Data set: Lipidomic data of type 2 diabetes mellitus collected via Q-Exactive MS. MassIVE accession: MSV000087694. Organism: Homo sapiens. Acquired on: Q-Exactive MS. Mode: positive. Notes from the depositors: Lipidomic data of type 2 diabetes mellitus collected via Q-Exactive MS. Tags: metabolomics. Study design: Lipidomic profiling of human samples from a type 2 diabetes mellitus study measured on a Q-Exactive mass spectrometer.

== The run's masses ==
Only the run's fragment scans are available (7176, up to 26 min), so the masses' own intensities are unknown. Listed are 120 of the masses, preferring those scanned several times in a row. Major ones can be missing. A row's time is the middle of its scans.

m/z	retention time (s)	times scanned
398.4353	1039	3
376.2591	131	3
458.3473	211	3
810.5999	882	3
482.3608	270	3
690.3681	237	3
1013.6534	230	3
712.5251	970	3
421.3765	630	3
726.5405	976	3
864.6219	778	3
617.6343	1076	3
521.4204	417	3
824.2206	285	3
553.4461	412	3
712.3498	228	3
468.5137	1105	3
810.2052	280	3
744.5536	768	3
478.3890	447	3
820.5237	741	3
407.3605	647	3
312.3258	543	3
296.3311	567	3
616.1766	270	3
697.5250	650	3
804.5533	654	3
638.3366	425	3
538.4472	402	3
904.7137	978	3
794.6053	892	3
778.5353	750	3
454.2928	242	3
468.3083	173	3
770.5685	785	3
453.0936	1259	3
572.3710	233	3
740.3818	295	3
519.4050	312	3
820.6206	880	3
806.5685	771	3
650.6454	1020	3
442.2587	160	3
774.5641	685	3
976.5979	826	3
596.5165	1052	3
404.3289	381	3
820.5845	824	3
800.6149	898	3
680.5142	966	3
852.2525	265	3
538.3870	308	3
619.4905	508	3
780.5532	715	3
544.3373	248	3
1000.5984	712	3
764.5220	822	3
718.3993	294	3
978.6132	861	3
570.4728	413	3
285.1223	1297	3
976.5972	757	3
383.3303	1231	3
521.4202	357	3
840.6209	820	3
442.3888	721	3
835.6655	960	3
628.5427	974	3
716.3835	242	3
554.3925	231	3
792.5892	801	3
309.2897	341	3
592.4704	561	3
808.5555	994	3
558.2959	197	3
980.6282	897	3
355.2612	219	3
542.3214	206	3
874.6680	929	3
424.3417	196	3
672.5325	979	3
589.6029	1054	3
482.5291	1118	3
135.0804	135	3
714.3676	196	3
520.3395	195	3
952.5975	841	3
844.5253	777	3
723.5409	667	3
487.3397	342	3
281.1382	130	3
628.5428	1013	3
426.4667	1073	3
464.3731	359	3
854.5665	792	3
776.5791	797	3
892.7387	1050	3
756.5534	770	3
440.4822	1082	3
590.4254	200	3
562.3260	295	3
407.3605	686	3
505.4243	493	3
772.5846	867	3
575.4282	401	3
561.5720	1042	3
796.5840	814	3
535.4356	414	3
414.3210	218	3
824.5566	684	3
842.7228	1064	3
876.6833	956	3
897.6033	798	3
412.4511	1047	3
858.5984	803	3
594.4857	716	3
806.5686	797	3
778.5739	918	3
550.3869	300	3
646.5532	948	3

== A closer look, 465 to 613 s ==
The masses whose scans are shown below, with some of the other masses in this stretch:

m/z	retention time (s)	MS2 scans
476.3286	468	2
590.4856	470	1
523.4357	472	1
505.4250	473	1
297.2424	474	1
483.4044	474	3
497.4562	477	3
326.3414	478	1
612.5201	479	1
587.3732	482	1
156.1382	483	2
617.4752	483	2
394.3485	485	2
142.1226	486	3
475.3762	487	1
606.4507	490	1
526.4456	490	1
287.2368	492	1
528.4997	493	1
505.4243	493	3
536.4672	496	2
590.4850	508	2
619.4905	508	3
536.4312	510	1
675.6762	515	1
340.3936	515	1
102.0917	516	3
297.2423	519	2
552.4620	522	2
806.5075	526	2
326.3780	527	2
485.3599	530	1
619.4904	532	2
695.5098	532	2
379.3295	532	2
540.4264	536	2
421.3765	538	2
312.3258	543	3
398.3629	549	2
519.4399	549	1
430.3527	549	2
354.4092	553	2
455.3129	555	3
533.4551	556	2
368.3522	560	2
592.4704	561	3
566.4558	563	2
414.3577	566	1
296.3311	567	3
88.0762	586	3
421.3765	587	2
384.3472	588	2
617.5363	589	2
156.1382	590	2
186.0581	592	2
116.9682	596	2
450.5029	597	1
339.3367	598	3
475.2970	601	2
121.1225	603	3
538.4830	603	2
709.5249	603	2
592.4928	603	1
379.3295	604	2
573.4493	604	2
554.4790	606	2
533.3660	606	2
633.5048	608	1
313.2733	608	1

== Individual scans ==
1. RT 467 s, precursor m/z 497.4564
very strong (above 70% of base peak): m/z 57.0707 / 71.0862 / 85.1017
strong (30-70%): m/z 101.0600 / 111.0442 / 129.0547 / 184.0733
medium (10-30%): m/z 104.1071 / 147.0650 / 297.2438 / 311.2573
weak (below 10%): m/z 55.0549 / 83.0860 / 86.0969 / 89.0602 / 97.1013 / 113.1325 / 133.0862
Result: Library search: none. No formula scored well. Fragments with one fitting formula: 133.0862 C6H13O3+, 129.0547 C6H9O3+, 113.1325 C8H17+, 111.0442 C6H7O2+, 104.1071 C5H14NO+, 101.0600 C5H9O2+, 97.1013 C7H13+, 89.0602 C4H9O2+, 86.0969 C5H12N+, 85.1017 C6H13+, 83.0860 C6H11+, 71.0862 C5H11+.

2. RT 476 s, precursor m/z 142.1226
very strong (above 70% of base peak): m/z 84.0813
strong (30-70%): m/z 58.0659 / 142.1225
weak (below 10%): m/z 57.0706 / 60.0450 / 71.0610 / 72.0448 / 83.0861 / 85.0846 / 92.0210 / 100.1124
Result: Likely formula C8H15NO ([M+H]+, ion C8H16NO+). Confidence 0.72.
Assigned peaks:
- 58.0659 C3H8N+ loss of C5H8O
- 60.0450 C2H6NO+ loss of C6H10
- 72.0448 C3H6NO+ loss of C5H10
- 83.0861 C6H11+ loss of C2H5NO
- 84.0813 C5H10N+ loss of C3H6O
- 100.1124 C6H14N+ loss of C2H2O
- 142.1225 C8H16NO+ (precursor)

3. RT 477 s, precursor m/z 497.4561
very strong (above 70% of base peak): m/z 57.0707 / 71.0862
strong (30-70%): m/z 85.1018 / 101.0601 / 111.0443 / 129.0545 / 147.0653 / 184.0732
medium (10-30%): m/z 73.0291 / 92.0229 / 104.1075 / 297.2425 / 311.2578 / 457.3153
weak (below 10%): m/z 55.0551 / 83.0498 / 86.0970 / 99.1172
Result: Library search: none. No formula scored well. Fragments with one fitting formula: 147.0653 C6H11O4+, 129.0545 C6H9O3+, 111.0443 C6H7O2+, 104.1075 C5H14NO+, 101.0601 C5H9O2+, 99.1172 C7H15+, 86.0970 C5H12N+, 85.1018 C6H13+, 83.0498 C5H7O+, 73.0291 C3H5O2+, 71.0862 C5H11+.

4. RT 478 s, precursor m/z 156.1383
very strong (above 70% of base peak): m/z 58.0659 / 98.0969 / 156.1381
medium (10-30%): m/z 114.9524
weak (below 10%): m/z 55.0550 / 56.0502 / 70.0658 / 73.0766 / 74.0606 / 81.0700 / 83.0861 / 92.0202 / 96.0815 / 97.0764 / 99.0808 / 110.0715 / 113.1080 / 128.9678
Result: [M+H]+ of C9H17NO; best candidate, uncertain: Triacetonamine, CC1(C)CC(=O)CC(C)(C)N1. Confidence 0.66.
Chance of each structure for C9H17NO [M+H]+:
- Triacetonamine, CC1(C)CC(=O)CC(C)(C)N1 (66%)
- something else (34%)
Assigned peaks:
- 58.0659 C3H8N+ loss of C6H10O
- 98.0969 C6H12N+ loss of C3H6O
- 156.1381 C9H18NO+ (precursor)

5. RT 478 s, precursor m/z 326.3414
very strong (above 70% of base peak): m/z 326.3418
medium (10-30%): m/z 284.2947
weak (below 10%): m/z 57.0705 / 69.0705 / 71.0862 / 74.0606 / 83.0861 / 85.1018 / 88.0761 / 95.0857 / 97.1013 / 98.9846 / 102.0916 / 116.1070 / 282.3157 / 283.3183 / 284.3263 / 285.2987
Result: Likely formula C21H43NO ([M+H]+, ion C21H44NO+). Confidence 0.96.
Chance of each structure for C21H43NO [M+H]+:
- N-propan-2-yloctadecanamide, CCCCCCCCCCCCCCCCCC(=O)NC(C)C (44%)
- 16-methyl-N-propan-2-ylheptadecanamide, CC(C)CCCCCCCCCCCCCCC(=O)NC(C)C (3%)
- something else (53%)
Assigned peaks:
- 57.0705 C4H9+
- 69.0705 C5H9+
- 71.0862 C5H11+
- 74.0606 C3H8NO+
- 83.0861 C6H11+
- 85.1018 C6H13+
- 88.0761 C4H10NO+
- 102.0916 C5H12NO+
- 282.3157 C19H40N+ loss of C2H4O
- 284.2947 C18H38NO+ loss of C3H6
- 326.3418 C21H44NO+ (precursor)

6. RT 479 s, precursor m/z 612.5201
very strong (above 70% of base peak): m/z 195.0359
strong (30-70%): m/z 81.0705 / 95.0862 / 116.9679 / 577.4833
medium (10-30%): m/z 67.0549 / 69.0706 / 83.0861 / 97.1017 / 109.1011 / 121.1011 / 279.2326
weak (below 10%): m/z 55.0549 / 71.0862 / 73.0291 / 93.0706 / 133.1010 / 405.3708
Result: Ion formula probably C36H70NO6+. Confidence 0.76.
Assigned peaks:
- 55.0549 C4H7+
- 67.0549 C5H7+
- 69.0706 C5H9+
- 71.0862 C5H11+
- 73.0291 C3H5O2+
- 81.0705 C6H9+
- 83.0861 C6H11+
- 93.0706 C7H9+
- 95.0862 C7H11+
- 97.1017 C7H13+
- 109.1011 C8H13+
- 121.1011 C9H13+
- 133.1010 C10H13+
- 279.2326 C18H31O2+
- 577.4833 C36H65O5+ loss of H2O + NH3

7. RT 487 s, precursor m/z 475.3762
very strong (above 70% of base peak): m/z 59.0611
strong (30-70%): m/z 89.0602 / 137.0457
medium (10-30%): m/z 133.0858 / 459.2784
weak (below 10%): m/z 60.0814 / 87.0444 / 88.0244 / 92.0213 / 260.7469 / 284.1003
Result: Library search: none. No formula scored well. Fragments with one fitting formula: 137.0457 C5H5N4O+, 89.0602 C4H9O2+.

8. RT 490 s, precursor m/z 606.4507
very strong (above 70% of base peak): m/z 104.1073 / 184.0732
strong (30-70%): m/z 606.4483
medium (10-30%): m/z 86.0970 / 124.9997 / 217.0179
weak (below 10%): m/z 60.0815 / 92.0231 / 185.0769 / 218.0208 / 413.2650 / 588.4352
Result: LPC 24:1, C32H64NO7P, [M+H]+; lysophosphatidylcholine by its class-specific fragments. Double-bond position and branching are not determined.
Assigned peaks:
- 60.0815 C3H10N+
- 86.0970 C5H12N+
- 104.1073 C5H14NO+
- 124.9997 C2H6O4P+
- 184.0732 C5H15NO4P+
- 606.4483 C32H65NO7P+ (precursor)

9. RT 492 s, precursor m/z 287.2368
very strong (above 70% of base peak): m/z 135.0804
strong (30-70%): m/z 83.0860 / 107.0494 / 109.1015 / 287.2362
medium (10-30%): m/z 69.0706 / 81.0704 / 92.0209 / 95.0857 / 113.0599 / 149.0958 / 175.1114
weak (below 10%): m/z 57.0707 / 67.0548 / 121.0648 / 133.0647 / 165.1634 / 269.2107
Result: The ion is C20H31O+. Confidence 1.00.
Assigned peaks:
- 57.0707 C4H9+
- 67.0548 C5H7+
- 69.0706 C5H9+
- 81.0704 C6H9+
- 83.0860 C6H11+
- 95.0857 C7H11+
- 107.0494 C7H7O+
- 109.1015 C8H13+
- 121.0648 C8H9O+
- 133.0647 C9H9O+
- 135.0804 C9H11O+
- 149.0958 C10H13O+
- 165.1634 C12H21+
- 175.1114 C12H15O+
- 287.2362 C20H31O+ (precursor)

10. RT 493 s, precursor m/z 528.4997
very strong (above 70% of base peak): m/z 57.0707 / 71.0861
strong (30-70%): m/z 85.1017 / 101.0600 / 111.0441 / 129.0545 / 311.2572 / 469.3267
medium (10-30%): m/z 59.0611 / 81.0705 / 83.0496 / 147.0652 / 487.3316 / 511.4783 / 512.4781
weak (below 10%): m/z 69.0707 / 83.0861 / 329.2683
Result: Likely formula C32H62O4 ([M+NH4]+, ion C32H66NO4+). Confidence 0.97.
Chance of each structure for C32H62O4 [M+NH4]+:
- bis(11-methyldodecyl) hexanedioate, CC(C)CCCCCCCCCCOC(=O)CCCCC(=O)OCCCCCCCCCCC(C)C (23%)
- ditridecyl hexanedioate, CCCCCCCCCCCCCOC(=O)CCCCC(=O)OCCCCCCCCCCCCC (6%)
- bis(3-butylnonyl) hexanedioate, CCCCCCC(CCCC)CCOC(=O)CCCCC(=O)OCCC(CCCC)CCCCCC (5%)
- something else (66%)
Assigned peaks:
- 57.0707 C4H9+
- 69.0707 C5H9+
- 71.0861 C5H11+
- 81.0705 C6H9+
- 83.0496 C5H7O+
- 83.0861 C6H11+
- 85.1017 C6H13+
- 101.0600 C5H9O2+
- 111.0441 C6H7O2+
- 129.0545 C6H9O3+
- 147.0652 C6H11O4+

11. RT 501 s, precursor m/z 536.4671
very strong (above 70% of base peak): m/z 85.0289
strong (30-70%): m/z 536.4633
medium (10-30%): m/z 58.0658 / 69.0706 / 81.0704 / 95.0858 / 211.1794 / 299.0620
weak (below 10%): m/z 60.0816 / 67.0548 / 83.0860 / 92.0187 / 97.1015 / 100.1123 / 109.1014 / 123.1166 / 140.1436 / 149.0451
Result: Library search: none. Ranked ion formulas (unconfirmed): C33H62NO4+ 0.55. If C33H62NO4+: assigned ions: 140.1436 C9H18N+, 123.1166 C9H15+, 109.1014 C8H13+, 100.1123 C6H14N+, 97.1015 C7H13+, 95.0858 C7H11+, 85.0289 C4H5O2+, 83.0860 C6H11+, 81.0704 C6H9+, 69.0706 C5H9+, 67.0548 C5H7+, 60.0816 C3H10N+, 58.0658 C3H8N+.

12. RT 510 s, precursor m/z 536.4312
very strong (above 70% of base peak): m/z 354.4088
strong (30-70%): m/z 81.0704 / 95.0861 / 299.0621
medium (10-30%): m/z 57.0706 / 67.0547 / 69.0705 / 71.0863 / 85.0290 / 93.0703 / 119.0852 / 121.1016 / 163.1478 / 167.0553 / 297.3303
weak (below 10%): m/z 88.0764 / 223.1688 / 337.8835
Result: Ion formula probably C32H58NO5+. Confidence 0.77.
Assigned peaks:
- 57.0706 C4H9+
- 67.0547 C5H7+
- 69.0705 C5H9+
- 71.0863 C5H11+
- 81.0704 C6H9+
- 85.0290 C4H5O2+
- 88.0764 C4H10NO+
- 93.0703 C7H9+
- 95.0861 C7H11+
- 119.0852 C9H11+
- 121.1016 C9H13+
- 163.1478 C12H19+

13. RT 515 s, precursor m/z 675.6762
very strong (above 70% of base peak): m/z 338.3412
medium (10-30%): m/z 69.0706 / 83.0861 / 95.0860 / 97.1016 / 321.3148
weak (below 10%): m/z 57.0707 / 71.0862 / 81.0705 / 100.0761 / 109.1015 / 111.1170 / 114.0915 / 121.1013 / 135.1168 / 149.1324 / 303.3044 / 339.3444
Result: The ion is C44H87N2O2+.

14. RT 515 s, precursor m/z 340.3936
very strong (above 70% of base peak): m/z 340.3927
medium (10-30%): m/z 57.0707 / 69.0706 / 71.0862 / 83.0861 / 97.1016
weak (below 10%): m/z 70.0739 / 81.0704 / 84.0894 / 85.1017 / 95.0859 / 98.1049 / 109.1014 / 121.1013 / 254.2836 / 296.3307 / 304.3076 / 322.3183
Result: Ion formula probably C23H50N+.

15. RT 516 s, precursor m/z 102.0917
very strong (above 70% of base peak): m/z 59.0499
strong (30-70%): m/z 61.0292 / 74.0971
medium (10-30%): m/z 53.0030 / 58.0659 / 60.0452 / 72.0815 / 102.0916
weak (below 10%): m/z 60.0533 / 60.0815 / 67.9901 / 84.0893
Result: Ion formula probably C5H12NO+. Confidence 0.90.
Assigned peaks:
- 58.0659 C3H8N+ loss of C2H4O
- 59.0499 C3H7O+ loss of C2H5N
- 60.0452 C2H6NO+ loss of C3H6
- 72.0815 C4H10N+ loss of CH2O
- 74.0971 C4H12N+ loss of CO
- 102.0916 C5H12NO+ (precursor)

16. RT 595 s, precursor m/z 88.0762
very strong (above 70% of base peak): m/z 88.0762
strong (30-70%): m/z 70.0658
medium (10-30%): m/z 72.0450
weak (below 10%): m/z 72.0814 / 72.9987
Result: Likely formula C4H9NO ([M+H]+, ion C4H10NO+). Confidence 0.83.
Assigned peaks:
- 70.0658 C4H8N+ loss of H2O
- 72.0450 C3H6NO+ loss of CH4
- 88.0762 C4H10NO+ (precursor)

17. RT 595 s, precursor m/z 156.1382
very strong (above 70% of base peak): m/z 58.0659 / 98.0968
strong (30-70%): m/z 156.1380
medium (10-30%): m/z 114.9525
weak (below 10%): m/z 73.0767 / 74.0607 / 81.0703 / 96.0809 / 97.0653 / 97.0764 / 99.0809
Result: [M+H]+ of C9H17NO; best candidate, uncertain: Triacetonamine, CC1(C)CC(=O)CC(C)(C)N1. Confidence 0.66.
Chance of each structure for C9H17NO [M+H]+:
- Triacetonamine, CC1(C)CC(=O)CC(C)(C)N1 (66%)
- something else (34%)
Assigned peaks:
- 58.0659 C3H8N+ loss of C6H10O
- 74.0607 C3H8NO+ loss of C6H10
- 96.0809 C6H10N+ loss of C3H8O
- 98.0968 C6H12N+ loss of C3H6O
- 156.1380 C9H18NO+ (precursor)

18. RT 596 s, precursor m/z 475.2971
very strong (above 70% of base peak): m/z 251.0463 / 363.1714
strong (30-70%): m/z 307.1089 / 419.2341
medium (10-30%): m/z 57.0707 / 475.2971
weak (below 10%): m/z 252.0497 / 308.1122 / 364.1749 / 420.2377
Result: Likely formula C28H43O4P ([M+H]+, ion C28H44O4P+).

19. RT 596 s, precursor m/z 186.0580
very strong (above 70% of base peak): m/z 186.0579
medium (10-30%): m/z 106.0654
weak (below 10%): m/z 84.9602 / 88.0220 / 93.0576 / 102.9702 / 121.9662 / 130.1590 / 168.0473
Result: Ion formula probably C8H12NO2S+. Confidence 0.62.
Assigned peaks:
- 88.0220 C3H6NS+ loss of C5H6O2
- 93.0576 C6H7N+•
- 106.0654 C7H8N+ loss of CH4O2S
- 168.0473 C8H10NOS+ loss of H2O
- 186.0579 C8H12NO2S+ (precursor)

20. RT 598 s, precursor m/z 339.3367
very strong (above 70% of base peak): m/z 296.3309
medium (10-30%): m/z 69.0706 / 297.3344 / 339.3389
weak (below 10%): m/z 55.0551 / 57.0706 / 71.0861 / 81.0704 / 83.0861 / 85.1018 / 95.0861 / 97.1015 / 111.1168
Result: The ion is C21H43N2O+.

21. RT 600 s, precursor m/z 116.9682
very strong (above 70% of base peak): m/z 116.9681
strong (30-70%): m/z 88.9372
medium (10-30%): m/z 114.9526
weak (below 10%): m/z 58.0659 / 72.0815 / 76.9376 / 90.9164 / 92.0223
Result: Reads as inorganic or metal-containing ion. Confidence 0.80.

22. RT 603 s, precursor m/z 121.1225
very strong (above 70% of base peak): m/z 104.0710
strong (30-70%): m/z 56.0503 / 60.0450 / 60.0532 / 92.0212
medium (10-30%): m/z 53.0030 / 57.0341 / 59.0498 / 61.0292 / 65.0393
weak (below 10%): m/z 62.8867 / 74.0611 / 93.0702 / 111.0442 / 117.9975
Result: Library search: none. No formula scored well.

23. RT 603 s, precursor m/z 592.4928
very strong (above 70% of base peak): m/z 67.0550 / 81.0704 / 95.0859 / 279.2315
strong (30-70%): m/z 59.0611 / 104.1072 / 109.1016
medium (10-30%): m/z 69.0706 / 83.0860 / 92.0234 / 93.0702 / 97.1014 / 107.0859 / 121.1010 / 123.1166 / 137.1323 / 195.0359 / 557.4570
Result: The ion is C36H66NO5+. Confidence 0.93.
Assigned peaks:
- 67.0550 C5H7+
- 69.0706 C5H9+
- 81.0704 C6H9+
- 83.0860 C6H11+
- 93.0702 C7H9+
- 95.0859 C7H11+
- 97.1014 C7H13+
- 107.0859 C8H11+
- 109.1016 C8H13+
- 121.1010 C9H13+
- 123.1166 C9H15+
- 137.1323 C10H17+
- 557.4570 C36H61O4+ loss of H2O + NH3

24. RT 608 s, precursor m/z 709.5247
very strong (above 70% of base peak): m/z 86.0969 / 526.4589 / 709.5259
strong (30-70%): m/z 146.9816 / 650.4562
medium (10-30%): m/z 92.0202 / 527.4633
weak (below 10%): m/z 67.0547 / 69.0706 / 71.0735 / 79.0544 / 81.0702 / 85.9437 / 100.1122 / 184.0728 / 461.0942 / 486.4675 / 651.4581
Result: The ion is C38H75N2NaO6P+.

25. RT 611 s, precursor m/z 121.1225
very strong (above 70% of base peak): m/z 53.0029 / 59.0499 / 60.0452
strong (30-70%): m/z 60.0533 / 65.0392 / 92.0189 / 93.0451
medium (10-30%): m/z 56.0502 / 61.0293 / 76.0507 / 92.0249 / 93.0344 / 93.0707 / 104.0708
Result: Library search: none. No formula scored well.

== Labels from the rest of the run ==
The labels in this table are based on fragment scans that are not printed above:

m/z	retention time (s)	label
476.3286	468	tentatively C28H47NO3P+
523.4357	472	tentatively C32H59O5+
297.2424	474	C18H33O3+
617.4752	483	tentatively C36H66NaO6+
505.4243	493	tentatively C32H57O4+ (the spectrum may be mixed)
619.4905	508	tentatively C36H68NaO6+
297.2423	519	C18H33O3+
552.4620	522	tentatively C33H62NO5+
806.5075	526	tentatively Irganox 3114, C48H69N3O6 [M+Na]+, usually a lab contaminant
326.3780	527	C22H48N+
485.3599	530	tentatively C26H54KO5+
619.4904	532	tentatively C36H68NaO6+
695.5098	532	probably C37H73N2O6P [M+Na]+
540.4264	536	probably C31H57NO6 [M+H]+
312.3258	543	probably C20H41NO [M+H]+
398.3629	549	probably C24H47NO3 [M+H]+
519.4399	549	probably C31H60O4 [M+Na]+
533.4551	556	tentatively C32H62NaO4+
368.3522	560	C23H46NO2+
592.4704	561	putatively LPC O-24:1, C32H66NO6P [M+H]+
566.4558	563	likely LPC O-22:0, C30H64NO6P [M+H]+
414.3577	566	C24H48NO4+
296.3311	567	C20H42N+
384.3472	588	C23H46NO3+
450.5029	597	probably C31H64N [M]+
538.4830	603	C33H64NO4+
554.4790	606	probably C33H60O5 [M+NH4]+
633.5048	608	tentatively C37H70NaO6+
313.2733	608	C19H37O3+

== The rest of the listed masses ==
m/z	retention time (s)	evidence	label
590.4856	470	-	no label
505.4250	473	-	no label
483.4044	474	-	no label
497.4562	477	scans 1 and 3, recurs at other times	no label (perhaps background, or a peak's tail)
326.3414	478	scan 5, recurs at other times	probably C21H43NO [M+H]+ (perhaps background, or a peak's tail)
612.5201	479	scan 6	tentatively C36H70NO6+
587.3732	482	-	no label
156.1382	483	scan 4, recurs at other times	tentatively Triacetonamine, C9H17NO [M+H]+, usually a lab contaminant (perhaps background, or a peak's tail)
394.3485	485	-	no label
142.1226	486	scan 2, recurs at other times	probably C8H15NO [M+H]+ (perhaps background, or a peak's tail)
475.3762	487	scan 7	no label
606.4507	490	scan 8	LPC 24:1, C32H64NO7P [M+H]+
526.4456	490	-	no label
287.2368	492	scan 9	C20H31O+
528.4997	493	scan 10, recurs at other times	probably C32H62O4 [M+NH4]+ (perhaps background, or a peak's tail)
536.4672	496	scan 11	no label
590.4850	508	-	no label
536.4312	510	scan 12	tentatively C32H58NO5+
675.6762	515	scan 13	probably C44H87N2O2+
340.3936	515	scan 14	tentatively C23H50N+
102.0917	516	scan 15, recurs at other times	tentatively C5H12NO+ (perhaps background, or a peak's tail)
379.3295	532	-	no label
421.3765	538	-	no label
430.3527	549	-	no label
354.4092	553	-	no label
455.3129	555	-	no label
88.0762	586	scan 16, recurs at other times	probably C4H9NO [M+H]+ (perhaps background, or a peak's tail)
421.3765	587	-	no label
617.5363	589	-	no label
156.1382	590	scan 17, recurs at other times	tentatively Triacetonamine, C9H17NO [M+H]+, usually a lab contaminant (perhaps background, or a peak's tail)
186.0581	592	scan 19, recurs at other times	tentatively C8H12NO2S+ (perhaps background, or a peak's tail)
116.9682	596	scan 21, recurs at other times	probably an inorganic or metal-containing ion (perhaps background, or a peak's tail)
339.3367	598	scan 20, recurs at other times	probably C21H43N2O+ (perhaps background, or a peak's tail)
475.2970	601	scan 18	probably C28H43O4P [M+H]+
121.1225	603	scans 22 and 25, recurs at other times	no label (perhaps background, or a peak's tail)
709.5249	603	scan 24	probably C38H75N2NaO6P+
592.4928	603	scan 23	C36H66NO5+
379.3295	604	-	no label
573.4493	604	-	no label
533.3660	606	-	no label